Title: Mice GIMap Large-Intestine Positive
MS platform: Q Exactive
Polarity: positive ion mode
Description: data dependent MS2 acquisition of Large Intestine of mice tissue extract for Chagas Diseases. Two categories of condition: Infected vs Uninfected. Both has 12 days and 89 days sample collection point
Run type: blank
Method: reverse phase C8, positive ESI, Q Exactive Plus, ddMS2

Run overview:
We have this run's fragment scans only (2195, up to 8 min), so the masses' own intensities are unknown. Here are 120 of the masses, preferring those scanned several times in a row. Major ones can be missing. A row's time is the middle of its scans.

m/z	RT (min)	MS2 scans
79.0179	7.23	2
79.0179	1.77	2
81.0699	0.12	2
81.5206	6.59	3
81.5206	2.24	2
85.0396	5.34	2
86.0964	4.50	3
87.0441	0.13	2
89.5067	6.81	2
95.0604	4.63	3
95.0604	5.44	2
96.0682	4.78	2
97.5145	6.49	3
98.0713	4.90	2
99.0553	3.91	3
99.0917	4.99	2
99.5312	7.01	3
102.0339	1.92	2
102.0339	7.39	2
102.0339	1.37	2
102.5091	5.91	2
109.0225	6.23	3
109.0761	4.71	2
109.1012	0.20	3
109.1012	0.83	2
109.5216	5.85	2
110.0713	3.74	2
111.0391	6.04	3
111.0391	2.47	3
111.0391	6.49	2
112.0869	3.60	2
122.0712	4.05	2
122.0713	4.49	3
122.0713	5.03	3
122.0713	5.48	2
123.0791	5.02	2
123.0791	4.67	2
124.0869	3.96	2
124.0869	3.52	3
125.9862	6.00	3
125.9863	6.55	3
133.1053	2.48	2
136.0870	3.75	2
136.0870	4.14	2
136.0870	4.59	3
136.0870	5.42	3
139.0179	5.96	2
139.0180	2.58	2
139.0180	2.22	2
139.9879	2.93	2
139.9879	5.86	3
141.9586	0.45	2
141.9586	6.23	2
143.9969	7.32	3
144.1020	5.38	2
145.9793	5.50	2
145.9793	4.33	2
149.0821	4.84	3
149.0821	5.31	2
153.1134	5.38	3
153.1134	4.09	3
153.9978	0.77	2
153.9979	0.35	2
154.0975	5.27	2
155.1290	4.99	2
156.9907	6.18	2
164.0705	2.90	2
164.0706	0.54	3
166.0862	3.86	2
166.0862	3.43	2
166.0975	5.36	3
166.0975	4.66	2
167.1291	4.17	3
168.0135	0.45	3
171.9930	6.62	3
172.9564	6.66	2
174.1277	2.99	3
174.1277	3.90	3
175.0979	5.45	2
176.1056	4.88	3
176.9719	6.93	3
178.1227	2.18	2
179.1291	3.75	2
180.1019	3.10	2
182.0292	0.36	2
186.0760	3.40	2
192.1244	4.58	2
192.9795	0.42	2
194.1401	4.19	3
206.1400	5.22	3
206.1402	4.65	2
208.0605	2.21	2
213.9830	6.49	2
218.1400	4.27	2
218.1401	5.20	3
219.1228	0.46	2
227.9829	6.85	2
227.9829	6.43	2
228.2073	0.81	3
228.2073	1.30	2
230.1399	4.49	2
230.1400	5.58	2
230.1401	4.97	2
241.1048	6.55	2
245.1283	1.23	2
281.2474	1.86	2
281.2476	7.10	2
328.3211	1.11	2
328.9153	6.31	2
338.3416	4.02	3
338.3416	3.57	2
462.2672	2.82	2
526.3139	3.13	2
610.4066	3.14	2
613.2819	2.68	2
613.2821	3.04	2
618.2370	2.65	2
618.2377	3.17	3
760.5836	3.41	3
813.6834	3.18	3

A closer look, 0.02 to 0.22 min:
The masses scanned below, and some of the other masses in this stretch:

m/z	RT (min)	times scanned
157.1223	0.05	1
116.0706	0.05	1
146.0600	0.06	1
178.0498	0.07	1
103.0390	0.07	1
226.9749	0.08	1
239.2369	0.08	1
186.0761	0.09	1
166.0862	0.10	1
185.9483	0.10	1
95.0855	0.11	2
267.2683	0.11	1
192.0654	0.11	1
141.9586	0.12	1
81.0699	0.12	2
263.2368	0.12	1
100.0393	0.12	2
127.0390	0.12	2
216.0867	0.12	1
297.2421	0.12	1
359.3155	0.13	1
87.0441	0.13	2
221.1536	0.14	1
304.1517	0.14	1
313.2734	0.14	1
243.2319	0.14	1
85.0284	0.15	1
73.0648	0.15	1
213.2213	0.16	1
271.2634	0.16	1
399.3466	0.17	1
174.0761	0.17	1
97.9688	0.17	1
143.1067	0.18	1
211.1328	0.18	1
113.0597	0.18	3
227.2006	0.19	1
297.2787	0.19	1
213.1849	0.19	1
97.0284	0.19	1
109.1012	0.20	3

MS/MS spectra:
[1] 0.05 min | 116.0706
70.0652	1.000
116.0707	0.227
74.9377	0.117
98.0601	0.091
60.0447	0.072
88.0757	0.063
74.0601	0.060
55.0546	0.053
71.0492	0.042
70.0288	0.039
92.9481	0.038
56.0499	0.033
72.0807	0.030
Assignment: C5H10NO2+; most likely C5H9NO2 as [M+H]+. No structure assigned. Estimated probability 0.89.
Candidates for C5H9NO2 [M+H]+, with the chance of each:
0.28 Proline, O=C(O)C1CCCN1
0.06 4-iminopentanoic acid, CC(=N)CCC(=O)O
0.66 none of these
Peak assignments:
116.0707: C5H10NO2+ (precursor)
98.0601: C5H8NO+ loss of H2O
88.0757: C4H10NO+ loss of CO
74.0601: C3H8NO+ loss of C2H2O
71.0492: C4H7O+ loss of CH3NO
70.0652: C4H8N+ loss of CH2O2
60.0447: C2H6NO+ loss of C3H4O
55.0546: C4H7+ loss of CH3NO2

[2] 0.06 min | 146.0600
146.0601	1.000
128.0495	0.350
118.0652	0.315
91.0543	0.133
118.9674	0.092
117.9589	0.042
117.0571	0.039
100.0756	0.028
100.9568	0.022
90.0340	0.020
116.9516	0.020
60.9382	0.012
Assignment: Composition C9H8NO+; not identified further. Estimated probability 1.00.
Peak assignments:
146.0601: C9H8NO+ (precursor)
128.0495: C9H6N+ loss of H2O
118.0652: C8H8N+ loss of CO
117.0571: C8H7N+•
91.0543: C7H7+ loss of C2HNO
90.0340: C6H4N+ loss of C3H4O

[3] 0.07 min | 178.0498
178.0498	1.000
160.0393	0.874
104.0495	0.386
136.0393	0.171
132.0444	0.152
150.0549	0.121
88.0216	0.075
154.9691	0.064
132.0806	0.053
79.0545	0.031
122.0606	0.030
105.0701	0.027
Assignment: Composition C9H8NO3+; not identified further. Estimated probability 0.99.
Peak assignments:
178.0498: C9H8NO3+ (precursor)
160.0393: C9H6NO2+ loss of H2O
150.0549: C8H8NO2+ loss of CO
136.0393: C7H6NO2+ loss of C2H2O
132.0444: C8H6NO+ loss of CH2O2
104.0495: C7H6N+ loss of C2H2O3

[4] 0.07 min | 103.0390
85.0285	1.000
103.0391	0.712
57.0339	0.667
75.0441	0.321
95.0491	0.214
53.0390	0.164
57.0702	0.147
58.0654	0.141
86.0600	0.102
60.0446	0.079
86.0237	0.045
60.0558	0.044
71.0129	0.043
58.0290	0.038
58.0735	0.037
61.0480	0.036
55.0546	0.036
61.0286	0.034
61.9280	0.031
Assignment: C4H7O3+; most likely C4H6O3 as [M+H]+. No structure assigned. Estimated probability 0.99.
Candidates for C4H6O3 [M+H]+, with the chance of each:
0.12 2-Oxobutyric acid, CCC(=O)C(=O)O
0.10 3-hydroxy-2-methoxyprop-2-enal, COC(C=O)=CO
0.05 Methyl pyruvate, COC(=O)C(C)=O
0.04 Acetoacetic acid, CC(=O)CC(=O)O
0.69 none of these
Peak assignments:
103.0391: C4H7O3+ (precursor)
85.0285: C4H5O2+ loss of H2O
75.0441: C3H7O2+ loss of CO
71.0129: C3H3O2+ loss of CH4O
57.0339: C3H5O+ loss of CH2O2

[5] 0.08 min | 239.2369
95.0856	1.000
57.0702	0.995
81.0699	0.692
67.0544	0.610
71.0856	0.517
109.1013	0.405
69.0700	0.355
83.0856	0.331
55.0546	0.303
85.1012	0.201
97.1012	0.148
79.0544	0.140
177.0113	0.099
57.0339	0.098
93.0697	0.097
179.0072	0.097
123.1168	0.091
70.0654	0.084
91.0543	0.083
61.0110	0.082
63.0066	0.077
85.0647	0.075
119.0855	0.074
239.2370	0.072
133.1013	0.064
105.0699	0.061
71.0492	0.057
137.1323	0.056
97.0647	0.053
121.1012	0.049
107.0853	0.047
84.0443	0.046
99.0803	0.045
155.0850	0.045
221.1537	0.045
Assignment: Composition C16H31O+; not identified further. Estimated probability 1.00.
Peak assignments:
239.2370: C16H31O+ (precursor)
137.1323: C10H17+ loss of C6H14O
123.1168: C9H15+ loss of C7H16O
121.1012: C9H13+
109.1013: C8H13+ loss of C8H18O
107.0853: C8H11+
99.0803: C6H11O+ loss of C10H20
97.1012: C7H13+ loss of C9H18O
97.0647: C6H9O+ loss of C10H22
95.0856: C7H11+ loss of C9H20O
93.0697: C7H9+
85.1012: C6H13+ loss of C10H18O
85.0647: C5H9O+ loss of C11H22
83.0856: C6H11+ loss of C10H20O
81.0699: C6H9+ loss of C10H22O
79.0544: C6H7+
71.0856: C5H11+ loss of C11H20O
71.0492: C4H7O+ loss of C12H24
69.0700: C5H9+ loss of C11H22O
67.0544: C5H7+ loss of C11H24O
57.0702: C4H9+ loss of C12H22O
57.0339: C3H5O+ loss of C13H26
55.0546: C4H7+ loss of C12H24O

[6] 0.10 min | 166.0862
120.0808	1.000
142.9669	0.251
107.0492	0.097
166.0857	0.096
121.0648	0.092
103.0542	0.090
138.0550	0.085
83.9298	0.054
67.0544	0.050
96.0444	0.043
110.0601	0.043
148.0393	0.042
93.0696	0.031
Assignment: Composition C9H12NO2+; not identified further. Estimated probability 1.00.
Peak assignments:
166.0857: C9H12NO2+ (precursor)
138.0550: C7H8NO2+ loss of C2H4
121.0648: C8H9O+ loss of CH3NO
120.0808: C8H10N+ loss of CH2O2
110.0601: C6H8NO+ loss of C3H4O
107.0492: C7H7O+ loss of C2H5NO
103.0542: C8H7+ loss of CH5NO2
96.0444: C5H6NO+ loss of C4H6O
67.0544: C5H7+ loss of C4H5NO2

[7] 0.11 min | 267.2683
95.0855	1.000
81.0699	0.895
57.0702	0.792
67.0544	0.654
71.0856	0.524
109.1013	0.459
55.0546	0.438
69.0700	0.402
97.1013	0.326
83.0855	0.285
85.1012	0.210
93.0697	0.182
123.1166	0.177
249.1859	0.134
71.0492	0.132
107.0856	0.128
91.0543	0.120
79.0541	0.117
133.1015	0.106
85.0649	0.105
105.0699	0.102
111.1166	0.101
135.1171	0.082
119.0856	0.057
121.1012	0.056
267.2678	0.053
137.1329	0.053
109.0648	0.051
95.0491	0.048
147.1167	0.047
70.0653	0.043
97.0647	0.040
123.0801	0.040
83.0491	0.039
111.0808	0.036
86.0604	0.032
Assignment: Composition C18H35O+; not identified further. Estimated probability 1.00.
Peak assignments:
267.2678: C18H35O+ (precursor)
137.1329: C10H17+ loss of C8H18O
135.1171: C10H15+
123.1166: C9H15+ loss of C9H20O
121.1012: C9H13+
111.1166: C8H15+ loss of C10H20O
109.1013: C8H13+ loss of C10H22O
107.0856: C8H11+
97.1013: C7H13+ loss of C11H22O
95.0855: C7H11+ loss of C11H24O
93.0697: C7H9+
85.1012: C6H13+ loss of C12H22O
85.0649: C5H9O+ loss of C13H26
83.0855: C6H11+ loss of C12H24O
81.0699: C6H9+ loss of C12H26O
79.0541: C6H7+
71.0856: C5H11+ loss of C13H24O
71.0492: C4H7O+ loss of C14H28
69.0700: C5H9+ loss of C13H26O
67.0544: C5H7+
57.0702: C4H9+
55.0546: C4H7+

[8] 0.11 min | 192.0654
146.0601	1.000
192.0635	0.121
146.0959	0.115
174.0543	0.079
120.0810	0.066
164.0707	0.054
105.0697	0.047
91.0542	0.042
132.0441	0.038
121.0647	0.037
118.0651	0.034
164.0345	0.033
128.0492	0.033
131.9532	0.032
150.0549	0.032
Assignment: C10H10NO3+; most likely C10H9NO3 as [M+H]+. No structure assigned. Estimated probability 0.85.
Candidates for C10H9NO3 [M+H]+, with the chance of each:
0.48 (2-oxo-2,3-dihydro-1H-indol-3-yl)acetic acid, O=C(O)CC1C(O)=Nc2ccccc21
0.10 5-hydroxyindole-3-acetic acid, O=C(O)Cc1c[nH]c2ccc(O)cc12
0.42 none of these
Peak assignments:
192.0635: C10H10NO3+ (precursor)
174.0543: C10H8NO2+ loss of H2O
164.0707: C9H10NO2+ loss of CO
146.0601: C9H8NO+ loss of CH2O2
120.0810: C8H10N+ loss of C2O3
105.0697: C8H9+ loss of C2HNO3
91.0542: C7H7+ loss of C3H3NO3

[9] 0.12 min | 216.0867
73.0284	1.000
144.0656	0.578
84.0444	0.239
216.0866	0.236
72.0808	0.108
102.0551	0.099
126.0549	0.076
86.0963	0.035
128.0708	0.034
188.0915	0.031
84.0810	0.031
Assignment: Composition C9H14NO5+; not identified further. Estimated probability 0.99.
Peak assignments:
216.0866: C9H14NO5+ (precursor)
144.0656: C6H10NO3+ loss of C3H4O2
126.0549: C6H8NO2+ loss of C3H6O3
102.0551: C4H8NO2+ loss of C5H6O3
84.0444: C4H6NO+ loss of C5H8O4
73.0284: C3H5O2+ loss of C6H9NO3
72.0808: C4H10N+ loss of C5H4O5

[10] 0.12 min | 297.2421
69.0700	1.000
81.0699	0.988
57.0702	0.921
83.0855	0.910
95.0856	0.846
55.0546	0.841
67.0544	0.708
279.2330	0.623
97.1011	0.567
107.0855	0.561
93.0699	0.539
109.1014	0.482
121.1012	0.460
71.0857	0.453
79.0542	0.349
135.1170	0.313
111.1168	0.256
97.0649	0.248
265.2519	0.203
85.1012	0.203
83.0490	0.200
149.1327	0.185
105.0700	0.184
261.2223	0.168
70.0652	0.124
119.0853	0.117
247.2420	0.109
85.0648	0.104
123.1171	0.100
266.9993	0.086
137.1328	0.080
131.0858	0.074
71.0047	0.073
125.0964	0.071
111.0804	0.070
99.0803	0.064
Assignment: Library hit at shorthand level: FA 18:2;O | C18H32O3 | [M+H]+. The places of the oxygens and of any double bond are not determined.
Peak assignments:
261.2223: C18H29O+ loss of 2 H2O
149.1327: C11H17+ loss of C7H16O3
137.1328: C10H17+ loss of C8H16O3
135.1170: C10H15+ loss of C8H18O3
131.0858: C10H11+
125.0964: C8H13O+ loss of C10H20O2
123.1171: C9H15+ loss of C9H18O3
121.1012: C9H13+ loss of C9H20O3
119.0853: C9H11+
111.1168: C8H15+ loss of C10H18O3
111.0804: C7H11O+ loss of C11H22O2
109.1014: C8H13+ loss of C10H20O3
107.0855: C8H11+ loss of C10H22O3
105.0700: C8H9+
99.0803: C6H11O+ loss of C12H22O2
97.1011: C7H13+
97.0649: C6H9O+
95.0856: C7H11+
93.0699: C7H9+
85.1012: C6H13+
85.0648: C5H9O+
83.0855: C6H11+
83.0490: C5H7O+
81.0699: C6H9+
79.0542: C6H7+
71.0857: C5H11+
69.0700: C5H9+
67.0544: C5H7+
57.0702: C4H9+
55.0546: C4H7+

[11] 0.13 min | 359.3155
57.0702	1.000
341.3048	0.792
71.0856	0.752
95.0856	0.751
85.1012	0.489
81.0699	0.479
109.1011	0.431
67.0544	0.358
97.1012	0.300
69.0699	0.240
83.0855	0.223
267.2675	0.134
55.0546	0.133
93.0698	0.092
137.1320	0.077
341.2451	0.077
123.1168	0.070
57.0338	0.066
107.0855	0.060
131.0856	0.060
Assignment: C21H43O4+; most likely C21H42O4 as [M+H]+. No structure assigned. Estimated probability 0.99. Likely class: Glycerolipids.
Peak assignments:
341.3048: C21H41O3+ loss of H2O
267.2675: C18H35O+ loss of C3H8O3
137.1320: C10H17+
131.0856: C10H11+
123.1168: C9H15+
109.1011: C8H13+
107.0855: C8H11+
97.1012: C7H13+
95.0856: C7H11+
93.0698: C7H9+
85.1012: C6H13+
83.0855: C6H11+
81.0699: C6H9+
71.0856: C5H11+
69.0699: C5H9+
67.0544: C5H7+
57.0702: C4H9+
57.0338: C3H5O+
55.0546: C4H7+

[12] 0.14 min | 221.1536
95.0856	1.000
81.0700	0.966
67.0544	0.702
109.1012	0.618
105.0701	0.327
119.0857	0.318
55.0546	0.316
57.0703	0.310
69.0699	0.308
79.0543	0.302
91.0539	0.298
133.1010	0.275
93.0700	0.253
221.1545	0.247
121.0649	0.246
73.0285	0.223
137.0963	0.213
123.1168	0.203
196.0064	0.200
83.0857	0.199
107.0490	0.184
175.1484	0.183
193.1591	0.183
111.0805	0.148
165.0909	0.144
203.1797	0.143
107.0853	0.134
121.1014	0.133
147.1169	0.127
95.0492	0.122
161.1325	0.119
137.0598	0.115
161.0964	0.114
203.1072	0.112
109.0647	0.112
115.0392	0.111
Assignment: Composition C14H21O2+; not identified further. Estimated probability 1.00.
Peak assignments:
221.1545: C14H21O2+ (precursor)
193.1591: C13H21O+ loss of CO
175.1484: C13H19+ loss of CH2O2
165.0909: C10H13O2+ loss of C4H8
161.1325: C12H17+ loss of C2H4O2
161.0964: C11H13O+ loss of C3H8O
147.1169: C11H15+ loss of C3H6O2
137.0963: C9H13O+ loss of C5H8O
137.0598: C8H9O2+ loss of C6H12
133.1010: C10H13+ loss of C4H8O2
123.1168: C9H15+ loss of C5H6O2
121.1014: C9H13+ loss of C5H8O2
121.0649: C8H9O+ loss of C6H12O
119.0857: C9H11+ loss of C5H10O2
111.0805: C7H11O+ loss of C7H10O
109.1012: C8H13+ loss of C6H8O2
109.0647: C7H9O+ loss of C7H12O
107.0853: C8H11+ loss of C6H10O2
107.0490: C7H7O+ loss of C7H14O
105.0701: C8H9+ loss of C6H12O2
95.0856: C7H11+ loss of C7H10O2
95.0492: C6H7O+ loss of C8H14O
93.0700: C7H9+ loss of C7H12O2
91.0539: C7H7+ loss of C7H14O2
83.0857: C6H11+ loss of C8H10O2
81.0700: C6H9+ loss of C8H12O2
79.0543: C6H7+ loss of C8H14O2
73.0285: C3H5O2+ loss of C11H16
69.0699: C5H9+ loss of C9H12O2
67.0544: C5H7+ loss of C9H14O2
57.0703: C4H9+ loss of C10H12O2
55.0546: C4H7+ loss of C10H14O2

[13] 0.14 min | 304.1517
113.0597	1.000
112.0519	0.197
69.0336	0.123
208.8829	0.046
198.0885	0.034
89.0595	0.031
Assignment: C15H23NNaO4+; most likely C15H23NO4 as [M+Na]+. No structure assigned. Estimated probability 0.71.
Peak assignments:
113.0597: C6H9O2+ loss of C9H14NNaO2
69.0336: C4H5O+

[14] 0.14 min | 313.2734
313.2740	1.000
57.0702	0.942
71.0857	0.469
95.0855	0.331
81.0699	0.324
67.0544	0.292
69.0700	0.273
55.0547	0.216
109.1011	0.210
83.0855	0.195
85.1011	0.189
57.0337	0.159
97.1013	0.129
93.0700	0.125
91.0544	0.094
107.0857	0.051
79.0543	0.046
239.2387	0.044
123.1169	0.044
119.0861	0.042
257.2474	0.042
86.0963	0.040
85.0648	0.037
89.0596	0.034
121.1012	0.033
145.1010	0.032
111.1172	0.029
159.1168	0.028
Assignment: Composition C19H37O3+; not identified further. Estimated probability 1.00.
Peak assignments:
313.2740: C19H37O3+ (precursor)
257.2474: C16H33O2+ loss of C3H4O
123.1169: C9H15+ loss of C10H22O3
119.0861: C9H11+
109.1011: C8H13+
107.0857: C8H11+
97.1013: C7H13+
95.0855: C7H11+
93.0700: C7H9+
91.0544: C7H7+
85.1011: C6H13+
83.0855: C6H11+
81.0699: C6H9+
79.0543: C6H7+
71.0857: C5H11+
69.0700: C5H9+
67.0544: C5H7+
57.0702: C4H9+
57.0337: C3H5O+
55.0547: C4H7+

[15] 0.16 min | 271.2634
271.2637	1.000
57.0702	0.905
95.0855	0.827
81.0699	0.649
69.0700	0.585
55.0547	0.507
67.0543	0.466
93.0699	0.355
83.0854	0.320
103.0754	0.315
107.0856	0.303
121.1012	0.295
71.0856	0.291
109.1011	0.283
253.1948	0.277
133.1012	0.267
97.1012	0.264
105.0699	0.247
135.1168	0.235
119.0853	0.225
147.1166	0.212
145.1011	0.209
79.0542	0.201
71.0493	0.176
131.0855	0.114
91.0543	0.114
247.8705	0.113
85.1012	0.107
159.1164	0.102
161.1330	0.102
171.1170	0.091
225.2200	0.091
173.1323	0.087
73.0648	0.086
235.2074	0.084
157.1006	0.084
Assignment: C17H35O2+; most likely C17H34O2 as [M+H]+. No structure assigned. Estimated probability 0.98.
Peak assignments:
271.2637: C17H35O2+ (precursor)
135.1168: C10H15+
121.1012: C9H13+
109.1011: C8H13+
107.0856: C8H11+
103.0754: C5H11O2+ loss of C12H24
97.1012: C7H13+ loss of C10H22O2
95.0855: C7H11+
93.0699: C7H9+
85.1012: C6H13+ loss of C11H22O2
83.0854: C6H11+ loss of C11H24O2
81.0699: C6H9+
79.0542: C6H7+
73.0648: C4H9O+ loss of C13H26O
71.0856: C5H11+
71.0493: C4H7O+
69.0700: C5H9+
67.0543: C5H7+
57.0702: C4H9+
55.0547: C4H7+

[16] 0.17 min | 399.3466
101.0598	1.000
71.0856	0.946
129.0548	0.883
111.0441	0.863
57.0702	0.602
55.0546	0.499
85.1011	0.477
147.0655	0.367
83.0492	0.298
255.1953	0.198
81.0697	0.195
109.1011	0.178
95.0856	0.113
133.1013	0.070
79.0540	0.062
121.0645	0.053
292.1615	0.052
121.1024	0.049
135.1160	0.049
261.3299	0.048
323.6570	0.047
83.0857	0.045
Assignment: C24H47O4+; most likely C24H46O4 as [M+H]+. No structure assigned. Estimated probability 0.98. Likely class: Fatty Acyls.
Candidates for C24H46O4 [M+H]+, with the chance of each:
0.16 bis(7-methyloctyl) hexanedioate, CC(C)CCCCCCOC(=O)CCCCC(=O)OCCCCCCC(C)C
0.03 dinonyl hexanedioate, CCCCCCCCCOC(=O)CCCCC(=O)OCCCCCCCCC
0.81 none of these
Peak assignments:
255.1953: C15H27O3+ loss of C9H20O
147.0655: C6H11O4+
135.1160: C10H15+
133.1013: C10H13+
129.0548: C6H9O3+
121.0645: C8H9O+
111.0441: C6H7O2+
109.1011: C8H13+
101.0598: C5H9O2+
95.0856: C7H11+
85.1011: C6H13+
83.0857: C6H11+
83.0492: C5H7O+
81.0697: C6H9+
79.0540: C6H7+
71.0856: C5H11+
57.0702: C4H9+
55.0546: C4H7+

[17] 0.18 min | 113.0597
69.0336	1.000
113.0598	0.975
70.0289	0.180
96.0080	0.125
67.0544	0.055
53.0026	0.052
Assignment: Composition C6H9O2+; not identified further. Estimated probability 0.99.
Candidates for C6H10O3 [M+H-H2O]+, with the chance of each:
0.15 (Hydroxyethyl)methacrylate, C=C(C)C(=O)OCCO
0.85 none of these
Peak assignments:
113.0598: C6H9O2+ (precursor)
69.0336: C4H5O+ loss of C2H4O
67.0544: C5H7+ loss of CH2O2
53.0026: C3HO+ loss of C3H8O

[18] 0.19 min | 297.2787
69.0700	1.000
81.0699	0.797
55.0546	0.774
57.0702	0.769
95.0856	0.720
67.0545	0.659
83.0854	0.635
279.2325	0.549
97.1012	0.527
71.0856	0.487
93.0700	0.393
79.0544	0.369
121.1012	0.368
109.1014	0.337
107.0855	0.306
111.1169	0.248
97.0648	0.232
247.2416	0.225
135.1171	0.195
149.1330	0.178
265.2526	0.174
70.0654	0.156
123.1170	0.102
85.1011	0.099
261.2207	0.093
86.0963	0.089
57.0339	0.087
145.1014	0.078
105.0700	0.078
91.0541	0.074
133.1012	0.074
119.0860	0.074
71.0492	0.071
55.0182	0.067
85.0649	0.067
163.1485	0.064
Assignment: Level 4: C19H36O2 | [M+H]+.
Peak assignments:
265.2526: C18H33O+ loss of CH4O
247.2416: C18H31+
163.1485: C12H19+
149.1330: C11H17+
135.1171: C10H15+
133.1012: C10H13+
123.1170: C9H15+ loss of C10H22O2
121.1012: C9H13+
119.0860: C9H11+
111.1169: C8H15+ loss of C11H22O2
109.1014: C8H13+ loss of C11H24O2
107.0855: C8H11+
105.0700: C8H9+
97.1012: C7H13+
97.0648: C6H9O+
95.0856: C7H11+
93.0700: C7H9+
91.0541: C7H7+
85.1011: C6H13+
85.0649: C5H9O+
83.0854: C6H11+
81.0699: C6H9+
79.0544: C6H7+
71.0856: C5H11+
71.0492: C4H7O+
69.0700: C5H9+
67.0545: C5H7+
57.0702: C4H9+
57.0339: C3H5O+
55.0546: C4H7+
55.0182: C3H3O+

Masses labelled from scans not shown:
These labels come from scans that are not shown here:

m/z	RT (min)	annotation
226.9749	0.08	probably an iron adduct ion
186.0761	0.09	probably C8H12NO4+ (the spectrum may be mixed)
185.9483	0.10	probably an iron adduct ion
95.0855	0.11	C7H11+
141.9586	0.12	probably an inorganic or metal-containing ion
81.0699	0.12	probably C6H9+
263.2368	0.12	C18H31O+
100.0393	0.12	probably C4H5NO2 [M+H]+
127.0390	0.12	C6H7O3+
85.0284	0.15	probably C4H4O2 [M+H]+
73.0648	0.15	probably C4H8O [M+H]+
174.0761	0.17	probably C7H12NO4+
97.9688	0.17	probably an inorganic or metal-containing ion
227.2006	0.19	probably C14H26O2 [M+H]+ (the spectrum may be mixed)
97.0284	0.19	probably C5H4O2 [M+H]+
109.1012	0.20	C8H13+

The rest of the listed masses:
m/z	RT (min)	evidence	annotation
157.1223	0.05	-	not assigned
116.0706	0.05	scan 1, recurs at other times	probably C5H9NO2 [M+H]+ (perhaps background, or a peak's tail)
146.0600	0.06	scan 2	C9H8NO+
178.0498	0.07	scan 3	C9H8NO3+
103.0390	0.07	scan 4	probably C4H6O3 [M+H]+
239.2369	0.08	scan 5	C16H31O+
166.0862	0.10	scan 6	C9H12NO2+
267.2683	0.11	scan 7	C18H35O+
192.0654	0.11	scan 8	probably C10H9NO3 [M+H]+
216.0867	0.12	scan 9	C9H14NO5+
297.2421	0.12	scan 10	putatively FA 18:2;O, C18H32O3 [M+H]+
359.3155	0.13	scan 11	probably C21H42O4 [M+H]+
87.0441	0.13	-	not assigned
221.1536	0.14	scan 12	C14H21O2+
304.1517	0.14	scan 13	probably C15H23NO4 [M+Na]+
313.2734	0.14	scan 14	C19H37O3+
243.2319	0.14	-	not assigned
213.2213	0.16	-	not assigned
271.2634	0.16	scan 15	probably C17H34O2 [M+H]+
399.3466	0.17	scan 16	probably C24H46O4 [M+H]+
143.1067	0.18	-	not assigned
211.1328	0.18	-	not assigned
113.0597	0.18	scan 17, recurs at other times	C6H9O2+ (perhaps background, or a peak's tail)
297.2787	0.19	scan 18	probably C19H36O2 [M+H]+
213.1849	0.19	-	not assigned